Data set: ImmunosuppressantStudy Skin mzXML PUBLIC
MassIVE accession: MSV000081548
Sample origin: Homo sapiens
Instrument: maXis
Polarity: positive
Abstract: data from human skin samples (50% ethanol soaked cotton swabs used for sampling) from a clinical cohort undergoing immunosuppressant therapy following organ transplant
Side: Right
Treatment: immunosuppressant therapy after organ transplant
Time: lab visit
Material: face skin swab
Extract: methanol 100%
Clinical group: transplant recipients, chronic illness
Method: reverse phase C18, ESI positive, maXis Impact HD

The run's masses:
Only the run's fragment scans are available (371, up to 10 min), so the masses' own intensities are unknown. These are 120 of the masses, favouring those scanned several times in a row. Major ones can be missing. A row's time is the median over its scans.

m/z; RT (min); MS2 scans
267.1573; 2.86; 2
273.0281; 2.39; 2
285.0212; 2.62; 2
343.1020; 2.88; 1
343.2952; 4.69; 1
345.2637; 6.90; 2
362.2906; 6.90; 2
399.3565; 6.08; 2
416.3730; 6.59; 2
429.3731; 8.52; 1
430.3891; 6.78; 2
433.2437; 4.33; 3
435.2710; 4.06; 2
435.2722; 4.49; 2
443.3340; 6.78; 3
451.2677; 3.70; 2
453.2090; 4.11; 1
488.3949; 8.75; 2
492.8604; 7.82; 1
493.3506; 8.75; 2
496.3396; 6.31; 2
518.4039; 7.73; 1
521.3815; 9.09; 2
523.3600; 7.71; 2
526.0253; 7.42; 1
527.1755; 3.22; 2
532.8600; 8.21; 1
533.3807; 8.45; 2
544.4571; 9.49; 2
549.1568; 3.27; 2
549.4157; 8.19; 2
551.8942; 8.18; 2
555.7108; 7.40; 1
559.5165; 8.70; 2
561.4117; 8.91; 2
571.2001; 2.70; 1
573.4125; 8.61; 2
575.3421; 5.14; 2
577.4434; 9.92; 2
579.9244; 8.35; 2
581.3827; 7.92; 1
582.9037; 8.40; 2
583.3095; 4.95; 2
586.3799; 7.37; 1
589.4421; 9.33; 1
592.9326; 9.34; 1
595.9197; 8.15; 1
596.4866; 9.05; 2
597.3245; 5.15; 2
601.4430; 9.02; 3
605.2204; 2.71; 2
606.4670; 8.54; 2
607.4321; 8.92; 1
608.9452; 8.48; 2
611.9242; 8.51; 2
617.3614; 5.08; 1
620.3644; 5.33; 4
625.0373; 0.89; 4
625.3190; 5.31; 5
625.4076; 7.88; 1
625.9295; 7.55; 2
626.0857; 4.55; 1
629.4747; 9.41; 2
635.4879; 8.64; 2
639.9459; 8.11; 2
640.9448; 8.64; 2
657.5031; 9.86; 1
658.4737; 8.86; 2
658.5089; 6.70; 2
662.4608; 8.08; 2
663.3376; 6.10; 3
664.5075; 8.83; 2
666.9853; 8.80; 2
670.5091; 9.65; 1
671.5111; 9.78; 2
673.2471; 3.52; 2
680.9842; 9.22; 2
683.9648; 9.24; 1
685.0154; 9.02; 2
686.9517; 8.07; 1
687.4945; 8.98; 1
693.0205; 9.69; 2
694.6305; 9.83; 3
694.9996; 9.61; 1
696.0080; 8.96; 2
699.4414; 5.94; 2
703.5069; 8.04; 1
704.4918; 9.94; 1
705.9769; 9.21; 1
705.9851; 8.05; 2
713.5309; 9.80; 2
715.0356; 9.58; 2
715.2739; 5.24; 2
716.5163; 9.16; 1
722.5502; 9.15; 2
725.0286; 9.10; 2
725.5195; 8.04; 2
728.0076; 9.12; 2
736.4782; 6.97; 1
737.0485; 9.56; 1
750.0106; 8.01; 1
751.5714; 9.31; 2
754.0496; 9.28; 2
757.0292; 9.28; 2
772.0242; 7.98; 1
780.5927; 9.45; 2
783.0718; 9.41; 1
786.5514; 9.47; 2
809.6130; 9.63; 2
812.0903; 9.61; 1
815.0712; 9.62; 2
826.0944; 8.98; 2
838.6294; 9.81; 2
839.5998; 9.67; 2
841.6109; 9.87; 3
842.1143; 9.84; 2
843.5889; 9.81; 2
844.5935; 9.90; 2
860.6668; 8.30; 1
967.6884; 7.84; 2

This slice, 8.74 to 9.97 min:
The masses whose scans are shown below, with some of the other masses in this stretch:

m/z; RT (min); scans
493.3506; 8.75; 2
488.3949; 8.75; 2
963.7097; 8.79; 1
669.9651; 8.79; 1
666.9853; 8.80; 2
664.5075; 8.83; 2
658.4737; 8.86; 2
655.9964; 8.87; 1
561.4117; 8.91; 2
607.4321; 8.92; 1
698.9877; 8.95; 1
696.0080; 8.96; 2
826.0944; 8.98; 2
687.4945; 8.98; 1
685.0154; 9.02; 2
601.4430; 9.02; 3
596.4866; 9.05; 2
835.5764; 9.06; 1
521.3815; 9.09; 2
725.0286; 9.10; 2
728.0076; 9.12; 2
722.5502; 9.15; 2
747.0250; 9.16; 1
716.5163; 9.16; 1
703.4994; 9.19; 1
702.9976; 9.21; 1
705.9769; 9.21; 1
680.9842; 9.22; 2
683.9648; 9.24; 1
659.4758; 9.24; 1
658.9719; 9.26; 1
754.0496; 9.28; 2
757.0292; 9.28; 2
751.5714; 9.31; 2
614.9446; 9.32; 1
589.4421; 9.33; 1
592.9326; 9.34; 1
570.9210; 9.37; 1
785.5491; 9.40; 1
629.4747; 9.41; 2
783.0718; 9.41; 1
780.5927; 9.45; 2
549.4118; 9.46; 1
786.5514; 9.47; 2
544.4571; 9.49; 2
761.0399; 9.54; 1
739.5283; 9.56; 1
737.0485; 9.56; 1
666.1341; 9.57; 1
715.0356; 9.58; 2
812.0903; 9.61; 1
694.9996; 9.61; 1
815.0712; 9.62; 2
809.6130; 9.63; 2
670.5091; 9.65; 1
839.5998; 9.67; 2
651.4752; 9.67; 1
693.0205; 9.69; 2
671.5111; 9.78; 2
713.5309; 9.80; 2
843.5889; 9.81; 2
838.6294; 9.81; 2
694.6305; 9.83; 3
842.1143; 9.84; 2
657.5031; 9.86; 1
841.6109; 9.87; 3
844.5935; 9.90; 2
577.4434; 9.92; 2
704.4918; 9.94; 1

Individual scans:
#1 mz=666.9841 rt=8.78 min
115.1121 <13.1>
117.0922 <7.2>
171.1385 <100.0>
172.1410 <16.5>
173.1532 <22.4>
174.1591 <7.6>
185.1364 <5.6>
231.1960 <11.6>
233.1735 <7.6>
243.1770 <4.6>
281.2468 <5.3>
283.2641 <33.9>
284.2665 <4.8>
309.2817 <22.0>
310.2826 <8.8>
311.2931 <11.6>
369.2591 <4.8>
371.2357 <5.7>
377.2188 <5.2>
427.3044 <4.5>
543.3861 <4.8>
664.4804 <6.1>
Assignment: Fragments with one fitting formula: 171.1385 C10H19O2+, 115.1121 C7H15O+.

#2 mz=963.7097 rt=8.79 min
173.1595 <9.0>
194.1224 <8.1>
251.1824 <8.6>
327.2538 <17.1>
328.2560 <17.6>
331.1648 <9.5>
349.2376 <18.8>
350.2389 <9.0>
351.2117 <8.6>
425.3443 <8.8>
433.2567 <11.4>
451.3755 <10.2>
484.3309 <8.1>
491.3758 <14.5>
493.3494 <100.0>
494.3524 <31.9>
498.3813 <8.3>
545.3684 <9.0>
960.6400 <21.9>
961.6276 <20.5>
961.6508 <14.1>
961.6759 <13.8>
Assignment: The ion is C54H100NaO12+. A better scan would help confirm this.
Fragment ions:
  491.3758 C30H51O5+
  425.3443 C29H45O2+
  351.2117 C27H27+
  349.2376 C21H33O4+
  327.2538 C19H35O4+

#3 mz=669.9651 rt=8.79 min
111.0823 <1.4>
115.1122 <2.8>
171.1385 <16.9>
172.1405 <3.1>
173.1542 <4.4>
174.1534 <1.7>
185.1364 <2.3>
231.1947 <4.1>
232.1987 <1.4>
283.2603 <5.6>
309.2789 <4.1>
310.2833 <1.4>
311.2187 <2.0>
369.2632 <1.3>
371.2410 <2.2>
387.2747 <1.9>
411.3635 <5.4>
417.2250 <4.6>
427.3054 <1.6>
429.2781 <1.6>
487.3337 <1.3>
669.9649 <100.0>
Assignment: Fragments with one fitting formula: 173.1542 C10H21O2+, 171.1385 C10H19O2+, 115.1122 C7H15O+.

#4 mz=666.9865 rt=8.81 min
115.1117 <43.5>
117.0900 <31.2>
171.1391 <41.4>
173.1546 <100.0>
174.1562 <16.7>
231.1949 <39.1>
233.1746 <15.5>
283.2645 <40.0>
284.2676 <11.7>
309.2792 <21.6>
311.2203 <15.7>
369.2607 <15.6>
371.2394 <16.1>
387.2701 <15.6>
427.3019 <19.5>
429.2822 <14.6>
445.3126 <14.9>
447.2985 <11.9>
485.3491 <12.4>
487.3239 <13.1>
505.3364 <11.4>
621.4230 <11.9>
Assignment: Fragments with one fitting formula: 173.1546 C10H21O2+, 171.1391 C10H19O2+.

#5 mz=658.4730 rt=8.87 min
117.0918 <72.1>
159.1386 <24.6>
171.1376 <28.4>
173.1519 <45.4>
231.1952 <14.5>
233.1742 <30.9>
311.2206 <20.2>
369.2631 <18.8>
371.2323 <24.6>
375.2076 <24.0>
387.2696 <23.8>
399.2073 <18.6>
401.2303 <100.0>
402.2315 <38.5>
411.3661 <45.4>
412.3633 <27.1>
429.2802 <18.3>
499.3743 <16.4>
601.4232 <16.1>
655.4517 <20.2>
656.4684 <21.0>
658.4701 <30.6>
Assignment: Fragments with one fitting formula: 159.1386 C9H19O2+, 117.0918 C6H13O2+.

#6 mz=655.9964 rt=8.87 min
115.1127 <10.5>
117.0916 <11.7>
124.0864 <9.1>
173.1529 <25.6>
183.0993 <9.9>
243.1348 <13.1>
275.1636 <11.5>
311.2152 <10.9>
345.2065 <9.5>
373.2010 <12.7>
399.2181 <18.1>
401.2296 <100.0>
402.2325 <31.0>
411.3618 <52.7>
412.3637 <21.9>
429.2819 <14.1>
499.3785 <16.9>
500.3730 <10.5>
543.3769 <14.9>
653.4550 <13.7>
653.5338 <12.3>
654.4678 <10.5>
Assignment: Fragments with one fitting formula: 124.0864 C6H10N3+, 117.0916 C6H13O2+, 115.1127 C7H15O+.

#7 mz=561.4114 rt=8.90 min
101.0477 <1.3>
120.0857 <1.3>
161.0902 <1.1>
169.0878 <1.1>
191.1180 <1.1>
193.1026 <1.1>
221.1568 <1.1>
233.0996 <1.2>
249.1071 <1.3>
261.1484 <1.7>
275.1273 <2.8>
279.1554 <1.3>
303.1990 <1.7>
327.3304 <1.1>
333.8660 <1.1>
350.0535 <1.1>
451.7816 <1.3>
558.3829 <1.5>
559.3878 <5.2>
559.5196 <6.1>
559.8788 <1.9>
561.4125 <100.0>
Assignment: Tentative composition C32H58NaO6+. This ion alone may not settle the call.

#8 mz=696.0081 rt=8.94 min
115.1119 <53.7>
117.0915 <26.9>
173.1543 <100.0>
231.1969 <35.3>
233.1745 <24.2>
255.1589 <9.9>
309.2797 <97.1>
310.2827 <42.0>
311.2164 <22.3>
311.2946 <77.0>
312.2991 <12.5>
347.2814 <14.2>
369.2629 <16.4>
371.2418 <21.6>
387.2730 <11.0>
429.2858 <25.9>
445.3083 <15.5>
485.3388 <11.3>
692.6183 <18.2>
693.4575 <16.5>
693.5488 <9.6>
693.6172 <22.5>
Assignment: Fragments with one fitting formula: 173.1543 C10H21O2+, 117.0915 C6H13O2+.

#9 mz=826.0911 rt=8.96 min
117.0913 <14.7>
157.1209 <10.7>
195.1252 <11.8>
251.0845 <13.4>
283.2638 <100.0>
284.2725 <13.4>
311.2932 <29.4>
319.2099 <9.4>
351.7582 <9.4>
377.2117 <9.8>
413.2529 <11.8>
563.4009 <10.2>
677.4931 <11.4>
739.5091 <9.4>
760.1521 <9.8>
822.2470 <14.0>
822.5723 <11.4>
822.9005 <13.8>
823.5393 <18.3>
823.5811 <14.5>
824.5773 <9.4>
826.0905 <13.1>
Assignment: Fragments with one fitting formula: 117.0913 C6H13O2+.

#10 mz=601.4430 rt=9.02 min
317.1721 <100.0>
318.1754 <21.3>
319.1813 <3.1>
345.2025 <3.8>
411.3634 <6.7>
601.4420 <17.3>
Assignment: Tentative composition C37H61O6+. A better scan would help confirm this.

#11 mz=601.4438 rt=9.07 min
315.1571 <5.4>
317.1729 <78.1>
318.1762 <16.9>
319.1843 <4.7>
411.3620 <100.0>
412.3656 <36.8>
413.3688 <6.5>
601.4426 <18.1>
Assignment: Tentative composition C37H61O6+. A better scan would help confirm this.
Fragment ions:
  601.4426 C37H61O6+ precursor
  411.3620 C29H47O+
  317.1729 C19H25O4+

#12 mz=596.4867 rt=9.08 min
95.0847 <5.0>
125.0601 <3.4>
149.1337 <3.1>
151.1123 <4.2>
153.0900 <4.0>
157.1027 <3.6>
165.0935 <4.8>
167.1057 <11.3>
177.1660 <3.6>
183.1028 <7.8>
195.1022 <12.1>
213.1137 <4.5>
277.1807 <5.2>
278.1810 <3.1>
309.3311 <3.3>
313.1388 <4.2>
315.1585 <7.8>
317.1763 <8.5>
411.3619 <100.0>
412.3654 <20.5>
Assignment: Tentative composition C35H66NO6+. A better scan would help confirm this. Some main peaks are unassigned, so the spectrum may be mixed.

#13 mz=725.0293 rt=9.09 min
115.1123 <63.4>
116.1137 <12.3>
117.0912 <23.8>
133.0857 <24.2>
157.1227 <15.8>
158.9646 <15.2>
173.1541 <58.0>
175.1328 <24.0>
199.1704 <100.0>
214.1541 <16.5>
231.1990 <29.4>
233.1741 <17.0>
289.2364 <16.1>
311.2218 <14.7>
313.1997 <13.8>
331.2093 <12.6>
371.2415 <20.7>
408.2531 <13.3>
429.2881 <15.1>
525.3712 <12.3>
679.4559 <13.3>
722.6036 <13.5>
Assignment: Fragments with one fitting formula: 173.1541 C10H21O2+, 157.1227 C9H17O2+, 115.1123 C7H15O+.

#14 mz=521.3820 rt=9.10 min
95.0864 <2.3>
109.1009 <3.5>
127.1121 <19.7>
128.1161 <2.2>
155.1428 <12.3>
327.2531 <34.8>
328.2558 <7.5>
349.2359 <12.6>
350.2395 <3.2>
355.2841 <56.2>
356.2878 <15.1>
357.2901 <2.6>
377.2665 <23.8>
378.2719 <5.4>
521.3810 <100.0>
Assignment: Tentative composition C29H54NaO6+.
Fragment ions:
  521.3810 C29H54NaO6+ precursor
  377.2665 C21H38NaO4+
  349.2359 C19H34NaO4+
  327.2531 C19H35O4+
  155.1428 C10H19O+
  127.1121 C8H15O+
  109.1009 C8H13+
  95.0864 C7H11+

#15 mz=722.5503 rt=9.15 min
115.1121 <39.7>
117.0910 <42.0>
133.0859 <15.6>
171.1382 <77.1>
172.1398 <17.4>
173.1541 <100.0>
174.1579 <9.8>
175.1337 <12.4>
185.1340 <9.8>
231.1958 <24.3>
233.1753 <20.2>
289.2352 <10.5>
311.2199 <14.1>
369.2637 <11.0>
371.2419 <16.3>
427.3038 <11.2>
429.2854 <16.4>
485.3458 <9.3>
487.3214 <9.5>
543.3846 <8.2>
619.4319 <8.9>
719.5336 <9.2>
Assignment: Fragments with one fitting formula: 173.1541 C10H21O2+, 115.1121 C7H15O+.

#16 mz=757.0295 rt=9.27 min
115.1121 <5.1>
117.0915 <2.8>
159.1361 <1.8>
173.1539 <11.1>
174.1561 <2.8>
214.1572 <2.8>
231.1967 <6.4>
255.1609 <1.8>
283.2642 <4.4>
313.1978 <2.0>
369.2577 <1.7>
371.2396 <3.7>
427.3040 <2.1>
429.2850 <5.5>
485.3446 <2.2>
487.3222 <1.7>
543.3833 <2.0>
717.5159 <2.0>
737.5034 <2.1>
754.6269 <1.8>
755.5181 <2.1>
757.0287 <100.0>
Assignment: Fragments with one fitting formula: 117.0915 C6H13O2+, 115.1121 C7H15O+.

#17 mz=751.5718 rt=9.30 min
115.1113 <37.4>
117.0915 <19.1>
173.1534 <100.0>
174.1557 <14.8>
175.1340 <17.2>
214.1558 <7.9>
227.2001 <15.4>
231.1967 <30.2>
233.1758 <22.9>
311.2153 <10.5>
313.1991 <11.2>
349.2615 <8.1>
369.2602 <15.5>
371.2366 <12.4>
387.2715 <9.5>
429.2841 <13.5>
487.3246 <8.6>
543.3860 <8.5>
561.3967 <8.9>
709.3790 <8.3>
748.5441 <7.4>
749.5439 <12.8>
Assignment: Fragments with one fitting formula: 117.0915 C6H13O2+.

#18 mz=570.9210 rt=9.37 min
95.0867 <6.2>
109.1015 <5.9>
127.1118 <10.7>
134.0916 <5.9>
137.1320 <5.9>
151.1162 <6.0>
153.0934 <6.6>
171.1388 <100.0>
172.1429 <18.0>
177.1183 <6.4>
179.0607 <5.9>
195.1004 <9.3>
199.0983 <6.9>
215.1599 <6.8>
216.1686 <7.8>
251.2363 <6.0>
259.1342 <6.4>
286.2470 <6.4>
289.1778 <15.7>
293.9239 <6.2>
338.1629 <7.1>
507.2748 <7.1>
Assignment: Fragments with one fitting formula: 171.1388 C10H19O2+, 137.1320 C10H17+, 109.1015 C8H13+.

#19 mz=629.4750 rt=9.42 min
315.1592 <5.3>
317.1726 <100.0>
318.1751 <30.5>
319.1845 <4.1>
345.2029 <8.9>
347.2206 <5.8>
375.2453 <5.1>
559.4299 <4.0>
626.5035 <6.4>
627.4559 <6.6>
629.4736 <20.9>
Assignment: Tentative composition C37H66NaO6+. This ion alone may not settle the call.
Fragment ions:
  629.4736 C37H66NaO6+ precursor
  559.4299 C33H60NaO5+
  345.2029 C19H30NaO4+
  317.1726 C17H26NaO4+

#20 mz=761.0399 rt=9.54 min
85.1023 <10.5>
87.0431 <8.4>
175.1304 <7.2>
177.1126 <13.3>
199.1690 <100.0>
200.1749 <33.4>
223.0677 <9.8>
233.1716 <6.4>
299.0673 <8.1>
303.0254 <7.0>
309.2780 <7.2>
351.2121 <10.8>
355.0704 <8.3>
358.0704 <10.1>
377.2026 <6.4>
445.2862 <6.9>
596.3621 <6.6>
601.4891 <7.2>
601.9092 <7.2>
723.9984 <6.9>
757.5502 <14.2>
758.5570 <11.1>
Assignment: Fragments with one fitting formula: 87.0431 C4H7O2+.

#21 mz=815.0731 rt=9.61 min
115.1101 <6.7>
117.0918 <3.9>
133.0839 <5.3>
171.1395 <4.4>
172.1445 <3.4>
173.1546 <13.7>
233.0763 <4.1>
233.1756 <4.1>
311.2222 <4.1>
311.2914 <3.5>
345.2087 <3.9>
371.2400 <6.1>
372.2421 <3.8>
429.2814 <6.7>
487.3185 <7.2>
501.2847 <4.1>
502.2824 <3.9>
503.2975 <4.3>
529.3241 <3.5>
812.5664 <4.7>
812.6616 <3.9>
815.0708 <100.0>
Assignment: Fragments with one fitting formula: 173.1546 C10H21O2+, 117.0918 C6H13O2+.

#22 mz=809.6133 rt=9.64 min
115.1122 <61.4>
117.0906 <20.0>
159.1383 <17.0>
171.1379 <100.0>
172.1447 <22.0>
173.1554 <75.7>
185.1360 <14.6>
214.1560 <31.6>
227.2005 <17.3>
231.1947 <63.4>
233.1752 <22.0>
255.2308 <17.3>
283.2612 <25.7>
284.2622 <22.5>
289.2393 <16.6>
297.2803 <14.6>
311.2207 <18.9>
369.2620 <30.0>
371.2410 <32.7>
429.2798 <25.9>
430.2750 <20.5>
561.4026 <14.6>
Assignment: Fragments with one fitting formula: 159.1383 C9H19O2+, 115.1122 C7H15O+.

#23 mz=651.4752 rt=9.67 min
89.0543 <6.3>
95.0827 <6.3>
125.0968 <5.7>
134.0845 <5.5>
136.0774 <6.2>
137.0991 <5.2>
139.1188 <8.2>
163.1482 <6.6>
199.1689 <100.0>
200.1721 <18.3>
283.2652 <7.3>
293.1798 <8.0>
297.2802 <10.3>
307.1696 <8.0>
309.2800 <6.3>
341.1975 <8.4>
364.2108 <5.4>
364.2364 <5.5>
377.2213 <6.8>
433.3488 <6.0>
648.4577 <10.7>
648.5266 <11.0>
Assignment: Fragments with one fitting formula: 163.1482 C12H19+, 125.0968 C8H13O+.

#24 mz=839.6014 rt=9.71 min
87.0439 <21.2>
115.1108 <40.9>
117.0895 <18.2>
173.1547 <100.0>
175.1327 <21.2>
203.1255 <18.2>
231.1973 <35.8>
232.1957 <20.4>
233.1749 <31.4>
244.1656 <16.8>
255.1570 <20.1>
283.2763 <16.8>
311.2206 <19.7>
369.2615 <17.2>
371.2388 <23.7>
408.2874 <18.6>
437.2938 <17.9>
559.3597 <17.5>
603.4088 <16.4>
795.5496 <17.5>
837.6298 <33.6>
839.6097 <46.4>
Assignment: Fragments with one fitting formula: 173.1547 C10H21O2+, 87.0439 C4H7O2+.

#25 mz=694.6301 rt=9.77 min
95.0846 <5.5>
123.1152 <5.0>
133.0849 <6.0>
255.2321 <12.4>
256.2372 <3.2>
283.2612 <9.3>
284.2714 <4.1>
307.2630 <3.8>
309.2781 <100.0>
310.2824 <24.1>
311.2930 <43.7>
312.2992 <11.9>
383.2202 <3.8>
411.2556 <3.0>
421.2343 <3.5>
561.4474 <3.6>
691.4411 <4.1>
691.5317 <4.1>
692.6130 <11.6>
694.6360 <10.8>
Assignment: Tentative composition C43H84NO5+.
Fragment ions:
  694.6360 C43H84NO5+ precursor
  311.2930 C20H39O2+
  309.2781 C20H37O2+
  255.2321 C16H31O2+
  95.0846 C7H11+
Candidates for C43H84NO5 [M]+, with the chance of each:
  CCCCCCCCC=CCCCCCCCC(=O)OCC[N+](C)(CCO)CCOC(=O)CCCCCCCCCCCCCCCCC: 48%
  something else: 52%

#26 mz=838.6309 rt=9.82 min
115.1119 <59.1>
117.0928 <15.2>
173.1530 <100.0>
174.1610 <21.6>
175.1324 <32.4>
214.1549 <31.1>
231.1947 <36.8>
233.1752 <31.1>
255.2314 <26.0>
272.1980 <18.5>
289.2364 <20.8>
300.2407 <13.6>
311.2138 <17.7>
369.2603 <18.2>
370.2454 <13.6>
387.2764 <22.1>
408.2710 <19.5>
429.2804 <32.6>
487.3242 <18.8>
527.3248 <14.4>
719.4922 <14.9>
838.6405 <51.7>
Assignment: Fragments with one fitting formula: 174.1610 C8H20N3O+.

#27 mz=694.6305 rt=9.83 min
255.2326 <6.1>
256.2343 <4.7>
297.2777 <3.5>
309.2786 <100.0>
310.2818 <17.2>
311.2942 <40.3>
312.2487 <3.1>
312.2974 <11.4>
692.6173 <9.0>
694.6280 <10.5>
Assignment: Tentative composition C43H84NO5+.
Fragment ions:
  694.6280 C43H84NO5+ precursor
  311.2942 C20H39O2+
  309.2786 C20H37O2+
  255.2326 C16H31O2+
Candidates for C43H84NO5 [M]+, with the chance of each:
  CCCCCCCCC=CCCCCCCCC(=O)OCC[N+](C)(CCO)CCOC(=O)CCCCCCCCCCCCCCCCC: 48%
  something else: 52%

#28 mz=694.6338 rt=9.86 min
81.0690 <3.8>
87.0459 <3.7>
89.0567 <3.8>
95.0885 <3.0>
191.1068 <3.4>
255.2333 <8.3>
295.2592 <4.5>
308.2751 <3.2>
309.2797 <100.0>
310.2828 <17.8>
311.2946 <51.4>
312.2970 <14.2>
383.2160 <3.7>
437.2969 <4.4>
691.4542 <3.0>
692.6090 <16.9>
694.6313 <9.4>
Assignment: Tentative composition C43H84NO5+.
Fragment ions:
  694.6313 C43H84NO5+ precursor
  311.2946 C20H39O2+
  309.2797 C20H37O2+
  255.2333 C16H31O2+
Candidates for C43H84NO5 [M]+, with the chance of each:
  CCCCCCCCC=CCCCCCCCC(=O)OCC[N+](C)(CCO)CCOC(=O)CCCCCCCCCCCCCCCCC: 48%
  something else: 52%

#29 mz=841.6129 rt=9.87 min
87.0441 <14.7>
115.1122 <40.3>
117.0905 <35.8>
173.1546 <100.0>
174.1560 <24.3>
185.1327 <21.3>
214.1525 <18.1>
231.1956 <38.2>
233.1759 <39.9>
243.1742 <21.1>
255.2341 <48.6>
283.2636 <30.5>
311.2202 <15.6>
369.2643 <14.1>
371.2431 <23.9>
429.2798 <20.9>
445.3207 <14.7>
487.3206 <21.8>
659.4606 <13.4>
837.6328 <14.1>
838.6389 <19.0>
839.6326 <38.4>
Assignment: Fragments with one fitting formula: 173.1546 C10H21O2+, 115.1122 C7H15O+, 87.0441 C4H7O2+.

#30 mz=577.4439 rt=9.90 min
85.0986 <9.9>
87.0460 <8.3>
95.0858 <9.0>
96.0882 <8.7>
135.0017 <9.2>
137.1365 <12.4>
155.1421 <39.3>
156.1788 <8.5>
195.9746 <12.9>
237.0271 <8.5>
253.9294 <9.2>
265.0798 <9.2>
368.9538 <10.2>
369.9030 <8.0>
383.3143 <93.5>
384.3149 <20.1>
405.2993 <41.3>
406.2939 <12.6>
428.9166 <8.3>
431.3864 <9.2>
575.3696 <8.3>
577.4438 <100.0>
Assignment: Tentative composition C33H62NaO6+.
Fragment ions:
  577.4438 C33H62NaO6+ precursor
  431.3864 C27H52NaO2+
  405.2993 C23H42NaO4+
  155.1421 C10H19O+
  95.0858 C7H11+

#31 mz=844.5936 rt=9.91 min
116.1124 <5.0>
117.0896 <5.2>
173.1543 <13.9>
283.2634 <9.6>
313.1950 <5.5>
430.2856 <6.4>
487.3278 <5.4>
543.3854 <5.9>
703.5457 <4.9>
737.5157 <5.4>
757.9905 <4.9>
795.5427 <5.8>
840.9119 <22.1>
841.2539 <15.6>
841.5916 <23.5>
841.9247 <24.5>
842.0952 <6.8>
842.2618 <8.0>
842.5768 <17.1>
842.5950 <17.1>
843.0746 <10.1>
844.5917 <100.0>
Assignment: Fragments with one fitting formula: 173.1543 C10H21O2+.

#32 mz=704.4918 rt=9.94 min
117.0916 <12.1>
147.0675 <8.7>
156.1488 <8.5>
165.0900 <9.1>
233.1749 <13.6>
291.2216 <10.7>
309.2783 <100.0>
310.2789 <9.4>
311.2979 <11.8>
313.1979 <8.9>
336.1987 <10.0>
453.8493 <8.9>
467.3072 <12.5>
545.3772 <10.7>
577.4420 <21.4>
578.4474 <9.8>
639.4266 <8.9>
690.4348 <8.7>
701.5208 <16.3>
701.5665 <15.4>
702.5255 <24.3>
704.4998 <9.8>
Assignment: Fragments with one fitting formula: 156.1488 C8H18N3+, 117.0916 C6H13O2+.

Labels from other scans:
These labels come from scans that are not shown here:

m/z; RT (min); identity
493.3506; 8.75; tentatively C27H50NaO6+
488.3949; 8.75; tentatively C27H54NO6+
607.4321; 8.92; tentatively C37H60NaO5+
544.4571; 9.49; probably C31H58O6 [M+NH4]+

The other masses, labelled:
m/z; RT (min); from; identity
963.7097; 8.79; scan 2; probably C54H100NaO12+
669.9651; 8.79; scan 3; unlabelled
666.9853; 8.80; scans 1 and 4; unlabelled
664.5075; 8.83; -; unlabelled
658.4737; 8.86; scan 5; unlabelled
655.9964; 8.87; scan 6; unlabelled
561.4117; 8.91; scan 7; tentatively C32H58NaO6+
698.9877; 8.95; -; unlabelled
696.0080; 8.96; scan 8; unlabelled
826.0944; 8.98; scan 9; unlabelled
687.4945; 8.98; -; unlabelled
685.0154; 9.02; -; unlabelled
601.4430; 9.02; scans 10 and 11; tentatively C37H61O6+
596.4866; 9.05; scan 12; tentatively C35H66NO6+ (the spectrum may be mixed)
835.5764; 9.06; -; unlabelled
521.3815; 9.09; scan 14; tentatively C29H54NaO6+
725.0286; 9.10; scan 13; unlabelled
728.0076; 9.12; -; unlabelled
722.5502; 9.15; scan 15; unlabelled
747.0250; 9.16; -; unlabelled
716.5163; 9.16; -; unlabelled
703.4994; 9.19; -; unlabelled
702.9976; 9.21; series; probably a PEG-type polymer or detergent, one of a series 44.026 Da apart in neutral mass
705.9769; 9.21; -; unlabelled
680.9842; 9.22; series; probably a PEG-type polymer or detergent, one of a series 44.026 Da apart in neutral mass
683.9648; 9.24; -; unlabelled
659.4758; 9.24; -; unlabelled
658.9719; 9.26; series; probably a PEG-type polymer or detergent, one of a series 44.026 Da apart in neutral mass
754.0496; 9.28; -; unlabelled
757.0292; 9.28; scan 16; unlabelled
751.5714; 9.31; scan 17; unlabelled
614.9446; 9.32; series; probably a PEG-type polymer or detergent, one of a series 44.026 Da apart in neutral mass
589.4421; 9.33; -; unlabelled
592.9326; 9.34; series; probably a PEG-type polymer or detergent, one of a series 44.026 Da apart in neutral mass
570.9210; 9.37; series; probably a PEG-type polymer or detergent, one of a series 44.026 Da apart in neutral mass
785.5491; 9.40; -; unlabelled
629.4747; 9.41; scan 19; tentatively C37H66NaO6+
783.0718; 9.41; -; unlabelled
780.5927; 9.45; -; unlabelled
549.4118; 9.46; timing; probably [M+Na]+ of the molecule that gives 544.4571 (C31H58O6)
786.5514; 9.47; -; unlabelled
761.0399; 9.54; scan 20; unlabelled
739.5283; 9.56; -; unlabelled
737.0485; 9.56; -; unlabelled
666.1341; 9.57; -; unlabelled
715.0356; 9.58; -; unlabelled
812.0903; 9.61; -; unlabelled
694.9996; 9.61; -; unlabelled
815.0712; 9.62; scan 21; unlabelled
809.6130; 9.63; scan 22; unlabelled
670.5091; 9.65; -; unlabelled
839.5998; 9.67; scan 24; unlabelled
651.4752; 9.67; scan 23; unlabelled
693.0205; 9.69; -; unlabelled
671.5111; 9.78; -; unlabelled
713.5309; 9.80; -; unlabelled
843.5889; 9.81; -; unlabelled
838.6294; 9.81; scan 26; unlabelled
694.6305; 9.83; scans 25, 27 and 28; tentatively C43H84NO5+
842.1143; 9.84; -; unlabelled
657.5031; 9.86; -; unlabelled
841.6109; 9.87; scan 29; unlabelled
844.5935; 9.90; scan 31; unlabelled
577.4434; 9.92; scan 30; tentatively C33H62NaO6+
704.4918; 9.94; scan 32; unlabelled

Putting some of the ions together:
- At 9.49 min, 2 masses probably come from one molecule, C31H58O6: 544.4571 [M+NH4]+ and 549.4118 [M+Na]+.